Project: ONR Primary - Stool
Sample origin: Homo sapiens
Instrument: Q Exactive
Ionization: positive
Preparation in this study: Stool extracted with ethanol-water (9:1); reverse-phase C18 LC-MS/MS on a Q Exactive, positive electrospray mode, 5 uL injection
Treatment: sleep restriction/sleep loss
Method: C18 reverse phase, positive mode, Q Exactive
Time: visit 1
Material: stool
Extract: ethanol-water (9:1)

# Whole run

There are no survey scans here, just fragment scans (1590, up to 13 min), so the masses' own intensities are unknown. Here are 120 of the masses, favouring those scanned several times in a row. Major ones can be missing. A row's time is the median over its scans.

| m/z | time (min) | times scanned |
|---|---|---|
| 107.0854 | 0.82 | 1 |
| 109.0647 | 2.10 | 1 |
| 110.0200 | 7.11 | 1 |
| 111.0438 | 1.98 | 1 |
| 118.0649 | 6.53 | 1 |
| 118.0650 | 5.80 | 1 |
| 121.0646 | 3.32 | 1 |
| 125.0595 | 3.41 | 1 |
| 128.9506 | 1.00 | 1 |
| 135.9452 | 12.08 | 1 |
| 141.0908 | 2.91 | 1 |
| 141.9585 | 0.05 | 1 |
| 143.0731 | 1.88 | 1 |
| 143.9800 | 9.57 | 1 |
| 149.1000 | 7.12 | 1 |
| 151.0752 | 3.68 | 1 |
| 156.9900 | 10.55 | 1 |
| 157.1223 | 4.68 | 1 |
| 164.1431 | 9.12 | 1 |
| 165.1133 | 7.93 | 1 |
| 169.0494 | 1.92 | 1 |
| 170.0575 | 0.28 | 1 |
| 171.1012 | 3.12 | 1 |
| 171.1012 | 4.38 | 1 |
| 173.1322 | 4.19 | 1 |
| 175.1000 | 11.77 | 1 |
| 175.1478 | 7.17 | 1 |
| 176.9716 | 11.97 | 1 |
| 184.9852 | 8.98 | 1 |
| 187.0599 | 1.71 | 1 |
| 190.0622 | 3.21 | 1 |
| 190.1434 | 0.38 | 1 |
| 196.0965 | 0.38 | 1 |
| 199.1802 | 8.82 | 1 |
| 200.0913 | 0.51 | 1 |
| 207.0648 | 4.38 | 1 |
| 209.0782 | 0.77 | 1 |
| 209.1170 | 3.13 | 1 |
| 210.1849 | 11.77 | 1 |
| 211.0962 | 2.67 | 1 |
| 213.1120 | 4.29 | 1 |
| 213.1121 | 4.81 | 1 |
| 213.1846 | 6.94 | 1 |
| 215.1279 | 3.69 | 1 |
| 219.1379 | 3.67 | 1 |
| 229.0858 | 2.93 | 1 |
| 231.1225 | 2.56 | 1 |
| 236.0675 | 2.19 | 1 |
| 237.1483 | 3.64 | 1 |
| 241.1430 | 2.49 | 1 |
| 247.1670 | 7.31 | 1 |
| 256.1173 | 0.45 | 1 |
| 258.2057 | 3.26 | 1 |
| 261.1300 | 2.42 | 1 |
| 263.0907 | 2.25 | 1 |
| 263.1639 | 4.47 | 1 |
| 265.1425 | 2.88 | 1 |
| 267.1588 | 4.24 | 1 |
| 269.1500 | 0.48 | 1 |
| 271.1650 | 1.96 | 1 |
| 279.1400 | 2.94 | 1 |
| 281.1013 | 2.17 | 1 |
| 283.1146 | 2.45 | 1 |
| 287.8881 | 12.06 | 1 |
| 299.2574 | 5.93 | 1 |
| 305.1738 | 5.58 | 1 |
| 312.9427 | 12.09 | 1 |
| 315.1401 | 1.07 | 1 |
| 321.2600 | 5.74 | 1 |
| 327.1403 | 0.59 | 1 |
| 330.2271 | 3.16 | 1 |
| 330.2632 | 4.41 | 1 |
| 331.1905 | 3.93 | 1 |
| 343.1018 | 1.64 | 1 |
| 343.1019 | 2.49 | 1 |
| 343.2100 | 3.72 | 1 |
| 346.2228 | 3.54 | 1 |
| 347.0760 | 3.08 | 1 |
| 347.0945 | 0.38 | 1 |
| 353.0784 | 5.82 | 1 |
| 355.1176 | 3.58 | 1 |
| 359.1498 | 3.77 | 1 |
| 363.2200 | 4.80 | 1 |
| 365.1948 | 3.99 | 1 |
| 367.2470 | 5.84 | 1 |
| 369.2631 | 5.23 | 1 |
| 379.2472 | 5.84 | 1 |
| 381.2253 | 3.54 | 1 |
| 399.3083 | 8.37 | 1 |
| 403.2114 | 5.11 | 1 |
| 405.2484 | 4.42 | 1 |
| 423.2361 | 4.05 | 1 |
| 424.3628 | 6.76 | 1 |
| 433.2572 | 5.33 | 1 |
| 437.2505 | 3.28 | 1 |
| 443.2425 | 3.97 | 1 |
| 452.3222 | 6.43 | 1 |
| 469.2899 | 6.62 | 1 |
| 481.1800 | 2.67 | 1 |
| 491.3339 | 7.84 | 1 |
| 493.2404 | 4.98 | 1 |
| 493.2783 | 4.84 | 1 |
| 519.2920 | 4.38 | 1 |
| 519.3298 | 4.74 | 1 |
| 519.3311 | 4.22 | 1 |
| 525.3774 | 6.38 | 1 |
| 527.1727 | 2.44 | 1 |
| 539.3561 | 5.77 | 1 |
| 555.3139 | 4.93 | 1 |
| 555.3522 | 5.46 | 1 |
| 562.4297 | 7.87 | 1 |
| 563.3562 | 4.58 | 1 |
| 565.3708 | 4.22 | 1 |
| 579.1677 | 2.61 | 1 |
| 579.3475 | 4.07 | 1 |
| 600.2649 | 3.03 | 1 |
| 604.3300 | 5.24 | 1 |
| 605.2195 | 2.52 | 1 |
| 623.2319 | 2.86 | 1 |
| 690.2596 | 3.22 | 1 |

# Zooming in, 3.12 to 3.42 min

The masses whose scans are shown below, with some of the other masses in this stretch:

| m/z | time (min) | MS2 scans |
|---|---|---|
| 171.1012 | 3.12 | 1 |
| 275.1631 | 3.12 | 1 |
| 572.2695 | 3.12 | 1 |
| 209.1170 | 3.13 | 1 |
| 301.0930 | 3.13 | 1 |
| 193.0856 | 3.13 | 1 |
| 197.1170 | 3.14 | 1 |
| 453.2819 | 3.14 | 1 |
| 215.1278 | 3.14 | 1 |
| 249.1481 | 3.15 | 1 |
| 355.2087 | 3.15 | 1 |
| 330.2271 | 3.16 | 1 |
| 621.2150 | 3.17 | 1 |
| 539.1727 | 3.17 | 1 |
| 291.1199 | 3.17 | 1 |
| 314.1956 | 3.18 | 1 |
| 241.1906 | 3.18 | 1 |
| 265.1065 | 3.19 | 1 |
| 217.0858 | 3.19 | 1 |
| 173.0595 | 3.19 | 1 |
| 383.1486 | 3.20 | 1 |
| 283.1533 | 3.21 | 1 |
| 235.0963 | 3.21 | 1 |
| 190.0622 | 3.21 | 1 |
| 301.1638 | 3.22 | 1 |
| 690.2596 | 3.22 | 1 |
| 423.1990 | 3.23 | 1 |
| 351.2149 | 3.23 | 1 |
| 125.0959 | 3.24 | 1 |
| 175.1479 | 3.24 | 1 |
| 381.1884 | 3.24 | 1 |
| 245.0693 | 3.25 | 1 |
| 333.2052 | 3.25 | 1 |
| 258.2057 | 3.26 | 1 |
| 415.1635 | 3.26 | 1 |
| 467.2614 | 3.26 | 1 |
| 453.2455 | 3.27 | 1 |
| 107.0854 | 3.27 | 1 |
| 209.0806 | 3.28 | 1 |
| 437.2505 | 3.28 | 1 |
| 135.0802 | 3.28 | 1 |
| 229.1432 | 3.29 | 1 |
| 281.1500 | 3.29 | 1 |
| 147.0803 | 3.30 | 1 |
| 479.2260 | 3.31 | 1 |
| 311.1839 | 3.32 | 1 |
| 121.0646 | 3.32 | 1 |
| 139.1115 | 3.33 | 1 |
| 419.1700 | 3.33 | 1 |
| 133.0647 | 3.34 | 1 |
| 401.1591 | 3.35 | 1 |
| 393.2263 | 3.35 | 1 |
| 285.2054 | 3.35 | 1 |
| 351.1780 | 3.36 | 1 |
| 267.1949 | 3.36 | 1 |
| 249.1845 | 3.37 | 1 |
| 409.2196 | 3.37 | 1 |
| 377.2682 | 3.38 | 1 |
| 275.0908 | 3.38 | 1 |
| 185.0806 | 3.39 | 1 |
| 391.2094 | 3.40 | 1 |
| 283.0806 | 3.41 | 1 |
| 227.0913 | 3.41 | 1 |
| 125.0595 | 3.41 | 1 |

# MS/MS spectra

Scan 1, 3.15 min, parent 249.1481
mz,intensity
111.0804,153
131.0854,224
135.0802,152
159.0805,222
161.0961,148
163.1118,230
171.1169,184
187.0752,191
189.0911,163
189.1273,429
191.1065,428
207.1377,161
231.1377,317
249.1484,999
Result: Composition C15H21O3+; not identified further. Estimated probability 1.00.
Fragment ions: 111.0804 C7H11O+; 131.0854 C10H11+; 159.0805 C11H11O+ (C4H10O2 lost); 161.0961 C11H13O+ (C4H8O2 lost); 163.1118 C11H15O+ (C4H6O2 lost); 171.1169 C13H15+ (C2H6O3 lost); 187.0752 C12H11O2+; 189.0911 C12H13O2+ (C3H8O lost); 189.1273 C13H17O+ (C2H4O2 lost); 191.1065 C12H15O2+ (C3H6O lost); 207.1377 C13H19O2+ (C2H2O lost); 231.1377 C15H19O2+ (H2O lost); 249.1484 C15H21O3+ precursor

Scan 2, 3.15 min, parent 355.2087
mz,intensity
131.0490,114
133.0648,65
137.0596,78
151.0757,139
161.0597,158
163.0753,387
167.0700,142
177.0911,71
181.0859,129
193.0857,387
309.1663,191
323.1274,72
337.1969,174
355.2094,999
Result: Reads as calcium adduct ion (CaC17H35N2OS+). Estimated probability 0.51.

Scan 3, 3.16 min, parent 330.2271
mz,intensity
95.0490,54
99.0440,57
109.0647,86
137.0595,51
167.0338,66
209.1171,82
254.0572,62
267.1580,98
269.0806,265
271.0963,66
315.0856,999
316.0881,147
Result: Tentative composition C17H32NO5+. This scan alone may not settle the call. Some main peaks are unassigned, so the spectrum may be mixed.

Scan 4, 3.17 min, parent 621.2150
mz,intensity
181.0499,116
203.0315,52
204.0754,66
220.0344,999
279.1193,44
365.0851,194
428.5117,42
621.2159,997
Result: Ion C28H38NaO14+, likely [M+Na]+ of C28H38O14; structure open. Estimated probability 0.98.
Fragment ions: 181.0499 C9H9O4+; 203.0315 C9H8NaO4+; 220.0344 C9H9NaO5+•; 279.1193 C13H20NaO5+; 365.0851 C15H18NaO9+; 621.2159 C28H38NaO14+ precursor

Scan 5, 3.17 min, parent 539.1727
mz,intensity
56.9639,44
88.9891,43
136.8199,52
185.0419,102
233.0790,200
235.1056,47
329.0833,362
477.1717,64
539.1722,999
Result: Ion C23H32NaO13+, likely [M+Na]+ of C23H32O13; structure open. Estimated probability 0.97. Class: Saccharolipids.
Fragment ions: 185.0419 C6H10NaO5+; 233.0790 C11H14NaO4+; 329.0833 C12H18NaO9+; 477.1717 C22H30NaO10+ (CH2O3 lost); 539.1722 C23H32NaO13+ precursor
Ranked candidates for C23H32O13 [M+Na]+: 0.51 COc1cc(C=CCO)cc(OC)c1OC1OC(COC(=O)CC(C)(O)CC(=O)O)C(O)C(O)C1O; 0.07 COC(=O)CCc1ccc(OC)cc1OC1OC(COC(=O)CC(C)(O)CC(=O)O)C(O)C(O)C1O; 0.42 none of these

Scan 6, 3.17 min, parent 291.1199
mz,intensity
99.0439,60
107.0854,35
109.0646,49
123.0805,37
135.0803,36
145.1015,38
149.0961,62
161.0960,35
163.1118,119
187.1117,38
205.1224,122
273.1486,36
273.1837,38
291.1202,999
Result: Ion C14H20NaO5+, likely [M+Na]+ of C14H20O5; structure open. Estimated probability 0.86.
Fragment ions: 99.0439 C5H7O2+; 107.0854 C8H11+; 109.0646 C7H9O+; 145.1015 C11H13+; 149.0961 C10H13O+; 161.0960 C11H13O+; 163.1118 C11H15O+; 187.1117 C13H15O+; 205.1224 C13H17O2+ (CH3NaO3 lost); 291.1202 C14H20NaO5+ precursor

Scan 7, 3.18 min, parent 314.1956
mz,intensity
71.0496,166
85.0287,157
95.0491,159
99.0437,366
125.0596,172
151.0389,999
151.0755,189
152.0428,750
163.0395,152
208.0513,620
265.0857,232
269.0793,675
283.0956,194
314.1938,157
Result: Tentative composition C16H28NO5+. Estimated probability 0.57.
Fragment ions: 71.0496 C4H7O+; 85.0287 C4H5O2+; 95.0491 C6H7O+; 99.0437 C5H7O2+; 125.0596 C7H9O2+; 151.0389 C8H7O3+; 151.0755 C9H11O2+; 163.0395 C9H7O3+; 314.1938 C16H28NO5+ precursor

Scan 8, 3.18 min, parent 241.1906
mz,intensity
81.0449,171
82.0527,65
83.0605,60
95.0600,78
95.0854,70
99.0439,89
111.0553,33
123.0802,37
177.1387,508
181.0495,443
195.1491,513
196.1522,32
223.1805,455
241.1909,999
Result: Composition C13H25N2O2+; not identified further. Estimated probability 0.96.
Fragment ions: 81.0449 C4H5N2+; 83.0605 C4H7N2+; 95.0600 C5H7N2+; 95.0854 C7H11+; 99.0439 C5H7O2+; 111.0553 C5H7N2O+; 177.1387 C11H17N2+; 195.1491 C11H19N2O+ (C2H6O lost); 223.1805 C13H23N2O+ (H2O lost); 241.1909 C13H25N2O2+ precursor

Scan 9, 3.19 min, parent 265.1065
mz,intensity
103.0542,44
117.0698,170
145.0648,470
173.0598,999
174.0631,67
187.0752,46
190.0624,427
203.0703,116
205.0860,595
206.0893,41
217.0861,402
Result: Composition C14H17O5+; not identified further. Estimated probability 1.00.
Fragment ions: 103.0542 C8H7+; 117.0698 C9H9+; 145.0648 C10H9O+; 173.0598 C11H9O2+ (C3H8O3 lost); 187.0752 C12H11O2+ (C2H6O3 lost); 190.0624 C11H10O3+•; 203.0703 C12H11O3+ (C2H6O2 lost); 205.0860 C12H13O3+ (C2H4O2 lost); 217.0861 C13H13O3+ (CH4O2 lost)

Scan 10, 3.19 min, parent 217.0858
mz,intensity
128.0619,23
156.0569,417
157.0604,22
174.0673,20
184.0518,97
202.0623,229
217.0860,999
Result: Composition C13H13O3+; not identified further. Estimated probability 1.00.
Fragment ions: 156.0569 C11H8O+•; 184.0518 C12H8O2+•; 202.0623 C12H10O3+•; 217.0860 C13H13O3+ precursor

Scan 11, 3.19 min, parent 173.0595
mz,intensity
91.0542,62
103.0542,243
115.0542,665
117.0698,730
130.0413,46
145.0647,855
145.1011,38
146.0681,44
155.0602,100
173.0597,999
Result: Composition C11H9O2+; not identified further. Estimated probability 1.00.
Fragment ions: 91.0542 C7H7+ (C4H2O2 lost); 103.0542 C8H7+ (C3H2O2 lost); 115.0542 C9H7+ (C2H2O2 lost); 117.0698 C9H9+ (C2O2 lost); 145.0647 C10H9O+ (CO lost); 173.0597 C11H9O2+ precursor

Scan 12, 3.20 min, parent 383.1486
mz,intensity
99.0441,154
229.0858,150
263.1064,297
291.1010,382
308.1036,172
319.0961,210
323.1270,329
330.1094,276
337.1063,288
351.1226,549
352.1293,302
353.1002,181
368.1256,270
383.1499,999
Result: Composition C22H23O6+; not identified further. Estimated probability 1.00.
Fragment ions: 99.0441 C5H7O2+; 229.0858 C14H13O3+; 263.1064 C18H15O2+; 291.1010 C19H15O3+ (C3H8O3 lost); 308.1036 C19H16O4+•; 319.0961 C20H15O4+; 323.1270 C20H19O4+ (C2H4O2 lost); 330.1094 C18H18O6+•; 337.1063 C20H17O5+ (C2H6O lost); 351.1226 C21H19O5+ (CH4O lost); 352.1293 C21H20O5+•; 368.1256 C21H20O6+•; 383.1499 C22H23O6+ precursor

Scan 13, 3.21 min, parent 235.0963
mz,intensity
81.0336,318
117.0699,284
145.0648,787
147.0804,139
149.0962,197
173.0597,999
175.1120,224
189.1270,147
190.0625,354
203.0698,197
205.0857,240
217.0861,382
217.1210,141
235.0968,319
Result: Composition C13H15O4+; not identified further. Estimated probability 1.00.
Fragment ions: 81.0336 C5H5O+; 117.0699 C9H9+; 145.0648 C10H9O+ (C3H6O3 lost); 147.0804 C10H11O+ (C3H4O3 lost); 149.0962 C10H13O+ (C3H2O3 lost); 173.0597 C11H9O2+ (C2H6O2 lost); 190.0625 C11H10O3+•; 203.0698 C12H11O3+ (CH4O lost); 205.0857 C12H13O3+ (CH2O lost); 217.0861 C13H13O3+ (H2O lost); 235.0968 C13H15O4+ precursor

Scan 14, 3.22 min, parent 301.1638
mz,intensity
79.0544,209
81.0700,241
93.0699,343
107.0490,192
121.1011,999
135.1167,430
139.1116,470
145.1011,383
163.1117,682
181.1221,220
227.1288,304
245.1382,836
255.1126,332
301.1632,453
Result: Composition C15H25O6+; not identified further. Estimated probability 0.99.
Fragment ions: 79.0544 C6H7+; 81.0700 C6H9+; 93.0699 C7H9+; 107.0490 C7H7O+; 135.1167 C10H15+; 139.1116 C9H15O+; 145.1011 C11H13+; 163.1117 C11H15O+; 181.1221 C11H17O2+; 245.1382 C12H21O5+ (C3H4O lost); 301.1632 C15H25O6+ precursor

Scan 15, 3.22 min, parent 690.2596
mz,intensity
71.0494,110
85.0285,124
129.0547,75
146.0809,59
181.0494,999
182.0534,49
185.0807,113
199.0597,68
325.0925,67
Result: Ion C30H44NO17+, likely [M+NH4]+ of C30H40O17; structure open. Estimated probability 0.99. Class: Tannins.
Fragment ions: 71.0494 C4H7O+; 85.0285 C4H5O2+; 129.0547 C6H9O3+; 181.0494 C9H9O4+; 185.0807 C9H13O4+; 199.0597 C9H11O5+; 325.0925 C15H17O8+
Ranked candidates for C30H40O17 [M+NH4]+: 0.07 COc1cc(OC)c(OC2OC(COC(=O)c3cc(OC)c(OC4OC(C)C(O)C(O)C4O)c(OC)c3)C(O)C(O)C2O)c(OC)c1 (in silico); 0.06 COc1cc(OC2OC(COC(=O)c3cc(OC)c(OC4OC(C)C(O)C(O)C4O)c(OC)c3)C(O)C(O)C2O)cc(OC)c1OC (in silico); 0.87 none of these

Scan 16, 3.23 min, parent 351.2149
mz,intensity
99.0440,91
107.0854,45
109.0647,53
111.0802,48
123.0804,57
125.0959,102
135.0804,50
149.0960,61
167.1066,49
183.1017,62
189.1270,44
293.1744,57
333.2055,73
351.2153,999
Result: Composition C20H31O5+; not identified further. Estimated probability 1.00.
Fragment ions: 99.0440 C5H7O2+; 107.0854 C8H11+; 109.0647 C7H9O+; 111.0802 C7H11O+; 125.0959 C8H13O+; 149.0960 C10H13O+; 167.1066 C10H15O2+; 183.1017 C10H15O3+; 189.1270 C13H17O+; 293.1744 C17H25O4+ (C3H6O lost); 333.2055 C20H29O4+ (H2O lost); 351.2153 C20H31O5+ precursor

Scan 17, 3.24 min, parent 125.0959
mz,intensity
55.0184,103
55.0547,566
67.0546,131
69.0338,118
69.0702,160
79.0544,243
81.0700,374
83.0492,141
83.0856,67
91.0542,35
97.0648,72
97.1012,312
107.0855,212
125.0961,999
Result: Composition C8H13O+; not identified further. Estimated probability 1.00.
Fragment ions: 55.0184 C3H3O+ (C5H10 lost); 55.0547 C4H7+ (C4H6O lost); 67.0546 C5H7+ (C3H6O lost); 69.0338 C4H5O+ (C4H8 lost); 69.0702 C5H9+ (C3H4O lost); 79.0544 C6H7+ (C2H6O lost); 81.0700 C6H9+ (C2H4O lost); 83.0492 C5H7O+ (C3H6 lost); 83.0856 C6H11+ (C2H2O lost); 91.0542 C7H7+; 97.0648 C6H9O+ (C2H4 lost); 97.1012 C7H13+ (CO lost); 107.0855 C8H11+ (H2O lost); 125.0961 C8H13O+ precursor

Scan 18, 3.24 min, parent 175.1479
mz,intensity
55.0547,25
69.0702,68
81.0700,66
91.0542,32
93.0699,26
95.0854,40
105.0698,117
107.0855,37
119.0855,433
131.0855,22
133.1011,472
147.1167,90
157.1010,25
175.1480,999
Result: Composition C13H19+; not identified further. Estimated probability 1.00.
Fragment ions: 55.0547 C4H7+; 69.0702 C5H9+; 81.0700 C6H9+ (C7H10 lost); 91.0542 C7H7+ (C6H12 lost); 93.0699 C7H9+ (C6H10 lost); 95.0854 C7H11+ (C6H8 lost); 105.0698 C8H9+ (C5H10 lost); 107.0855 C8H11+ (C5H8 lost); 119.0855 C9H11+ (C4H8 lost); 131.0855 C10H11+ (C3H8 lost); 133.1011 C10H13+ (C3H6 lost); 147.1167 C11H15+ (C2H4 lost); 175.1480 C13H19+ precursor
Ranked candidates for C13H20O [M+H-H2O]+: 0.12 2,5,5-trimethyl-1,3,6,7-tetrahydronaphthalen-2-ol, CC1(O)CC=C2C(=CCCC2(C)C)C1; 0.03 CC1=CC2=CC(O)CC(C)(C)C2CC1 (in silico); 0.85 none of these

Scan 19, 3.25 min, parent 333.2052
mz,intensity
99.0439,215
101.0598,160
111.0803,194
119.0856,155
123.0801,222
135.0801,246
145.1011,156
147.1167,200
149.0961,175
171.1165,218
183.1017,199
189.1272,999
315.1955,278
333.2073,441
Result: Composition C20H29O4+; not identified further. Estimated probability 1.00.
Fragment ions: 99.0439 C5H7O2+; 101.0598 C5H9O2+; 111.0803 C7H11O+; 119.0856 C9H11+; 145.1011 C11H13+; 147.1167 C11H15+; 149.0961 C10H13O+; 171.1165 C13H15+; 183.1017 C10H15O3+; 189.1272 C13H17O+; 315.1955 C20H27O3+ (H2O lost); 333.2073 C20H29O4+ precursor

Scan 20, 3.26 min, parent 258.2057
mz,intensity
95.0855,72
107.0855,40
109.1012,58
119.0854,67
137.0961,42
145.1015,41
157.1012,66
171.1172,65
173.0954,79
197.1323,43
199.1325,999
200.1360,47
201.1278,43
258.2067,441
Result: Tentative composition C14H28NO3+. Estimated probability 0.82.
Fragment ions: 95.0855 C7H11+; 107.0855 C8H11+; 109.1012 C8H13+; 119.0854 C9H11+; 137.0961 C9H13O+; 145.1015 C11H13+; 199.1325 C11H19O3+ (C3H9N lost); 258.2067 C14H28NO3+ precursor

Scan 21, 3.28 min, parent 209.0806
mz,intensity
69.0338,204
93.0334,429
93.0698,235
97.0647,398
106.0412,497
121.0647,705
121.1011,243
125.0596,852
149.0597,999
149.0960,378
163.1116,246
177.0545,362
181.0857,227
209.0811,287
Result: Composition C11H13O4+; not identified further. Estimated probability 1.00.
Fragment ions: 69.0338 C4H5O+; 93.0334 C6H5O+; 93.0698 C7H9+; 97.0647 C6H9O+; 106.0412 C7H6O+•; 121.0647 C8H9O+ (C3H4O3 lost); 125.0596 C7H9O2+ (C4H4O2 lost); 149.0597 C9H9O2+ (C2H4O2 lost); 177.0545 C10H9O3+ (CH4O lost); 181.0857 C10H13O3+ (CO lost); 209.0811 C11H13O4+ precursor

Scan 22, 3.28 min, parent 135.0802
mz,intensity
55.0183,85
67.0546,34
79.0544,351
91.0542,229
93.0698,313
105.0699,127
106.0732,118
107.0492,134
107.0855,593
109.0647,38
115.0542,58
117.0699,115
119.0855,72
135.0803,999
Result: Composition C9H11O+; not identified further. Estimated probability 1.00.
Fragment ions: 55.0183 C3H3O+ (C6H8 lost); 67.0546 C5H7+ (C4H4O lost); 79.0544 C6H7+ (C3H4O lost); 91.0542 C7H7+ (C2H4O lost); 93.0698 C7H9+ (C2H2O lost); 105.0699 C8H9+ (CH2O lost); 107.0492 C7H7O+ (C2H4 lost); 107.0855 C8H11+ (CO lost); 109.0647 C7H9O+ (C2H2 lost); 117.0699 C9H9+ (H2O lost)

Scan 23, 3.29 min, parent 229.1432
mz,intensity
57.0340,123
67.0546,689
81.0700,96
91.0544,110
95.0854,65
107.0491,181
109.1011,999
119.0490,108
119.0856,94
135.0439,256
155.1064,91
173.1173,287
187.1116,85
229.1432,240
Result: Ion C12H21O4+, likely [M+H]+ of C12H20O4; structure open. Estimated probability 0.92.
Fragment ions: 57.0340 C3H5O+; 67.0546 C5H7+; 81.0700 C6H9+; 91.0544 C7H7+; 95.0854 C7H11+; 107.0491 C7H7O+; 109.1011 C8H13+; 119.0490 C8H7O+; 119.0856 C9H11+; 155.1064 C9H15O2+ (C3H6O2 lost); 173.1173 C9H17O3+ (C3H4O lost); 229.1432 C12H21O4+ precursor

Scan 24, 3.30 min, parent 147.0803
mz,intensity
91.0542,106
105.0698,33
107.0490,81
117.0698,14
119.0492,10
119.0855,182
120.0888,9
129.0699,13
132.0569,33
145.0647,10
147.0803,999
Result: Composition C10H11O+; not identified further. May be an in-source fragment. Estimated probability 1.00.
Fragment ions: 91.0542 C7H7+ (C3H4O lost); 105.0698 C8H9+ (C2H2O lost); 107.0490 C7H7O+ (C3H4 lost); 117.0698 C9H9+ (CH2O lost); 119.0492 C8H7O+ (C2H4 lost); 119.0855 C9H11+ (CO lost); 129.0699 C10H9+ (H2O lost); 132.0569 C9H8O+•; 147.0803 C10H11O+ precursor

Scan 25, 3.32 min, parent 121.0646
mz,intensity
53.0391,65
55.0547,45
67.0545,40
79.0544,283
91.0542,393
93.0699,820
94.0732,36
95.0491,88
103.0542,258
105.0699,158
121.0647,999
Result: Composition C8H9O+; not identified further. Estimated probability 1.00. Class: Benzene and substituted derivatives.
Fragment ions: 53.0391 C4H5+ (C4H4O lost); 55.0547 C4H7+ (C4H2O lost); 67.0545 C5H7+ (C3H2O lost); 79.0544 C6H7+ (C2H2O lost); 91.0542 C7H7+ (CH2O lost); 93.0699 C7H9+ (CO lost); 95.0491 C6H7O+ (C2H2 lost); 103.0542 C8H7+ (H2O lost); 121.0647 C8H9O+ precursor

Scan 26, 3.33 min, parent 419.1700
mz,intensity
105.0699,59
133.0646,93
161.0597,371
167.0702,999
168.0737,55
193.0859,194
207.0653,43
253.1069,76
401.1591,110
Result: Ion C22H27O8+, likely [M+H]+ of C22H26O8; structure open. Estimated probability 0.96. Class: Furanoid lignans.
Fragment ions: 105.0699 C8H9+; 133.0646 C9H9O+; 161.0597 C10H9O2+; 167.0702 C9H11O3+; 193.0859 C11H13O3+; 207.0653 C11H11O4+; 253.1069 C13H17O5+; 401.1591 C22H25O7+ (H2O lost)
Ranked candidates for C22H26O8 [M+H]+: 0.11 3,4-bis[(4-hydroxy-3,5-dimethoxyphenyl)methyl]oxolan-2-one, COc1cc(CC2COC(=O)C2Cc2cc(OC)c(O)c(OC)c2)cc(OC)c1O (in silico); 0.89 none of these

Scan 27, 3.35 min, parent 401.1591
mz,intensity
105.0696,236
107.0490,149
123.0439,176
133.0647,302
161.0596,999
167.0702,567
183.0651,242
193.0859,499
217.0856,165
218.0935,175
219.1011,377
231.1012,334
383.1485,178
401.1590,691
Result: Comes out with scan 26, and the two masses fit one molecule, C22H26O8, as [M+H]+ there and [M+H-H2O]+ here. That would make the ion C22H25O7+.
Fragment ions: 105.0696 C8H9+; 107.0490 C7H7O+; 123.0439 C7H7O2+; 133.0647 C9H9O+; 161.0596 C10H9O2+; 167.0702 C9H11O3+; 183.0651 C9H11O4+; 193.0859 C11H13O3+; 217.0856 C13H13O3+; 218.0935 C13H14O3+•; 219.1011 C13H15O3+; 231.1012 C14H15O3+; 383.1485 C22H23O6+ (H2O lost); 401.1590 C22H25O7+ precursor
Ranked candidates: 0.17 syringaresinol, COc1cc(C2OCC3C(c4cc(OC)c(O)c(OC)c4)OCC23)cc(OC)c1O as [M+H-H2O]+; 0.04 COc1cc(C=CCC(=C=O)Cc2cc(OC)c(O)c(OC)c2)cc(OC)c1O as [M+H]+; 0.79 none of these

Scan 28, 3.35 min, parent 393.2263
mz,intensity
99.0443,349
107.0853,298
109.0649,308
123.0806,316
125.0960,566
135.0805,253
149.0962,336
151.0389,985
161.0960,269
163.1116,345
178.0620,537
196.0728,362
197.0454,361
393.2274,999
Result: Composition C22H33O6+; not identified further. Estimated probability 1.00.
Fragment ions: 99.0443 C5H7O2+; 107.0853 C8H11+; 109.0649 C7H9O+; 125.0960 C8H13O+; 149.0962 C10H13O+; 151.0389 C8H7O3+; 161.0960 C11H13O+; 163.1116 C11H15O+; 178.0620 C10H10O3+•; 196.0728 C10H12O4+•; 393.2274 C22H33O6+ precursor

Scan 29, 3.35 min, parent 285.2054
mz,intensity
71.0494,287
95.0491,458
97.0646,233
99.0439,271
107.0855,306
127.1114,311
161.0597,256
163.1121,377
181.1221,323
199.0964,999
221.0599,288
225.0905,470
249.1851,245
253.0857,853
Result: Composition C16H29O4+; not identified further. Estimated probability 0.93.
Fragment ions: 71.0494 C4H7O+; 95.0491 C6H7O+; 97.0646 C6H9O+; 99.0439 C5H7O2+; 107.0855 C8H11+; 127.1114 C8H15O+; 181.1221 C11H17O2+; 199.0964 C10H15O4+ (C6H14 lost); 249.1851 C16H25O2+ (2 H2O lost)

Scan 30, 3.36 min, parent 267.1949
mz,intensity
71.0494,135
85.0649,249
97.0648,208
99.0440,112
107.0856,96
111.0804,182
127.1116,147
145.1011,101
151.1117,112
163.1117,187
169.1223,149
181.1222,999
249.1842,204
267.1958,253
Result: Composition C16H27O3+; not identified further. Estimated probability 0.98.
Fragment ions: 71.0494 C4H7O+; 85.0649 C5H9O+; 97.0648 C6H9O+; 99.0440 C5H7O2+; 107.0856 C8H11+; 111.0804 C7H11O+; 127.1116 C8H15O+; 145.1011 C11H13+; 151.1117 C10H15O+; 163.1117 C11H15O+; 169.1223 C10H17O2+ (C6H10O lost); 181.1222 C11H17O2+ (C5H10O lost); 249.1842 C16H25O2+ (H2O lost); 267.1958 C16H27O3+ precursor

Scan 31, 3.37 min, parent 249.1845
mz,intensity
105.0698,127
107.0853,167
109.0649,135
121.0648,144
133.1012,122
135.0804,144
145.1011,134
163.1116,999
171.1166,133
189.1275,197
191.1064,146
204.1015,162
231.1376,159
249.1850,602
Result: Composition C16H25O2+; not identified further. Estimated probability 0.99.
Fragment ions: 105.0698 C8H9+; 107.0853 C8H11+; 109.0649 C7H9O+; 121.0648 C8H9O+; 133.1012 C10H13+; 145.1011 C11H13+; 163.1116 C11H15O+ (C5H10O lost); 171.1166 C13H15+; 189.1275 C13H17O+ (C3H8O lost); 191.1064 C12H15O2+ (C4H10 lost); 249.1850 C16H25O2+ precursor

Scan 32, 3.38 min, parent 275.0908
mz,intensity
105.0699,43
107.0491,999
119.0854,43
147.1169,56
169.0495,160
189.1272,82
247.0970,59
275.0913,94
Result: Ion C15H15O5+, likely [M+H]+ of C15H14O5; structure open. Estimated probability 0.93.
Fragment ions: 105.0699 C8H9+; 107.0491 C7H7O+; 119.0854 C9H11+; 169.0495 C8H9O4+; 247.0970 C14H15O4+ (CO lost); 275.0913 C15H15O5+ precursor

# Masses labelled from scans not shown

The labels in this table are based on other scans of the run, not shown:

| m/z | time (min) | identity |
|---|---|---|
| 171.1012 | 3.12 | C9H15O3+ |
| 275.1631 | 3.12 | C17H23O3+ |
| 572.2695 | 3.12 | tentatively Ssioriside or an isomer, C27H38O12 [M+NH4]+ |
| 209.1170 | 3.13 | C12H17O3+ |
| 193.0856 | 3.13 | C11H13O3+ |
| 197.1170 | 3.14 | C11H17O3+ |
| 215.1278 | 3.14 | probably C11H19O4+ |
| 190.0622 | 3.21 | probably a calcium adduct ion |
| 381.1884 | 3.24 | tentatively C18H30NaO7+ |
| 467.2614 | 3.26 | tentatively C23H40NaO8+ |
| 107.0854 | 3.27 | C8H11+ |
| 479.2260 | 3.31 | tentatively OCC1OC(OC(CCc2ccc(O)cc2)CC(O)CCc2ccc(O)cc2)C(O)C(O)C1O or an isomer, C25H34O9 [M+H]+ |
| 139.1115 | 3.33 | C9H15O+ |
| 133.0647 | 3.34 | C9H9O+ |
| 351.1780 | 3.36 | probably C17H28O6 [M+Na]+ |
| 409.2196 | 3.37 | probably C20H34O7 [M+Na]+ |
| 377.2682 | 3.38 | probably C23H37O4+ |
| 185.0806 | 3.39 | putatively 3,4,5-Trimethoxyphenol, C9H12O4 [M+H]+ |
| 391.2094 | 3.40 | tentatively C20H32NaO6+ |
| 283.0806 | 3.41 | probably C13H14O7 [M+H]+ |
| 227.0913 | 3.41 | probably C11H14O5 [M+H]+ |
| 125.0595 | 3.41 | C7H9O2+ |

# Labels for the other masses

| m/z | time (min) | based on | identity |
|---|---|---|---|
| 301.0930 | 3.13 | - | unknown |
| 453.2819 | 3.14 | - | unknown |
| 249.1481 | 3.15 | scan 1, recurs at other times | C15H21O3+ (perhaps background, or a peak's tail) |
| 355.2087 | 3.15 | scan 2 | probably a calcium adduct ion |
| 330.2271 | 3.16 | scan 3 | tentatively C17H32NO5+ (the spectrum may be mixed) |
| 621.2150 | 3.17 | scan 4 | probably C28H38O14 [M+Na]+ |
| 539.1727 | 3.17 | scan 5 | probably C23H32O13 [M+Na]+ |
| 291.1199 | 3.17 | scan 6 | probably C14H20O5 [M+Na]+ |
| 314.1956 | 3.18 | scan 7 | tentatively C16H28NO5+ |
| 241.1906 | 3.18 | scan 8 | C13H25N2O2+ |
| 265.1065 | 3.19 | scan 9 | C14H17O5+ |
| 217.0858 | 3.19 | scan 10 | C13H13O3+ |
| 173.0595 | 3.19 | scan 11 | C11H9O2+ |
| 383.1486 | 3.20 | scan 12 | C22H23O6+ |
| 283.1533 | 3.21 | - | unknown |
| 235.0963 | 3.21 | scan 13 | C13H15O4+ |
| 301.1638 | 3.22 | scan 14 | C15H25O6+ |
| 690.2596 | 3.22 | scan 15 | probably C30H40O17 [M+NH4]+ |
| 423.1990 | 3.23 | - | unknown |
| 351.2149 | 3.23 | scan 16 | C20H31O5+, in a PEG-type series, so probably a contaminant |
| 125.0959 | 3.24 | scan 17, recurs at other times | C8H13O+ (perhaps background, or a peak's tail) |
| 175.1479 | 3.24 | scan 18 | C13H19+ |
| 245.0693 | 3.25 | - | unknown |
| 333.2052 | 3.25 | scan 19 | C20H29O4+ |
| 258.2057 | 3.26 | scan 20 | tentatively C14H28NO3+ |
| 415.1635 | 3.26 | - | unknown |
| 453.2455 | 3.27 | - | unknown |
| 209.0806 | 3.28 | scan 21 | C11H13O4+ |
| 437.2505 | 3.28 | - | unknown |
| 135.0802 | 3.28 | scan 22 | C9H11O+ |
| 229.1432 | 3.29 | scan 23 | probably C12H20O4 [M+H]+ |
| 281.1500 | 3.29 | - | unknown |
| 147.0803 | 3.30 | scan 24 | C10H11O+ |
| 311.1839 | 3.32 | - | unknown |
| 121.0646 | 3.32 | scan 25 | C8H9O+ |
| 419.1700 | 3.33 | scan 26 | probably C22H26O8 [M+H]+ |
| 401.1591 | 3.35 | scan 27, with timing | probably [M+H-H2O]+ of the molecule that gives 419.1700 (C22H26O8) |
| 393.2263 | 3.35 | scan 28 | C22H33O6+ |
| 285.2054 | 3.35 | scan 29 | C16H29O4+ |
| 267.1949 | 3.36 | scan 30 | C16H27O3+ |
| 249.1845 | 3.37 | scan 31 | C16H25O2+ |
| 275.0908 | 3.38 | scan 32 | probably C15H14O5 [M+H]+ |

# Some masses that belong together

- At 3.33 min, 2 masses probably come from one molecule, C22H26O8: 419.1700 [M+H]+ and 401.1591 [M+H-H2O]+.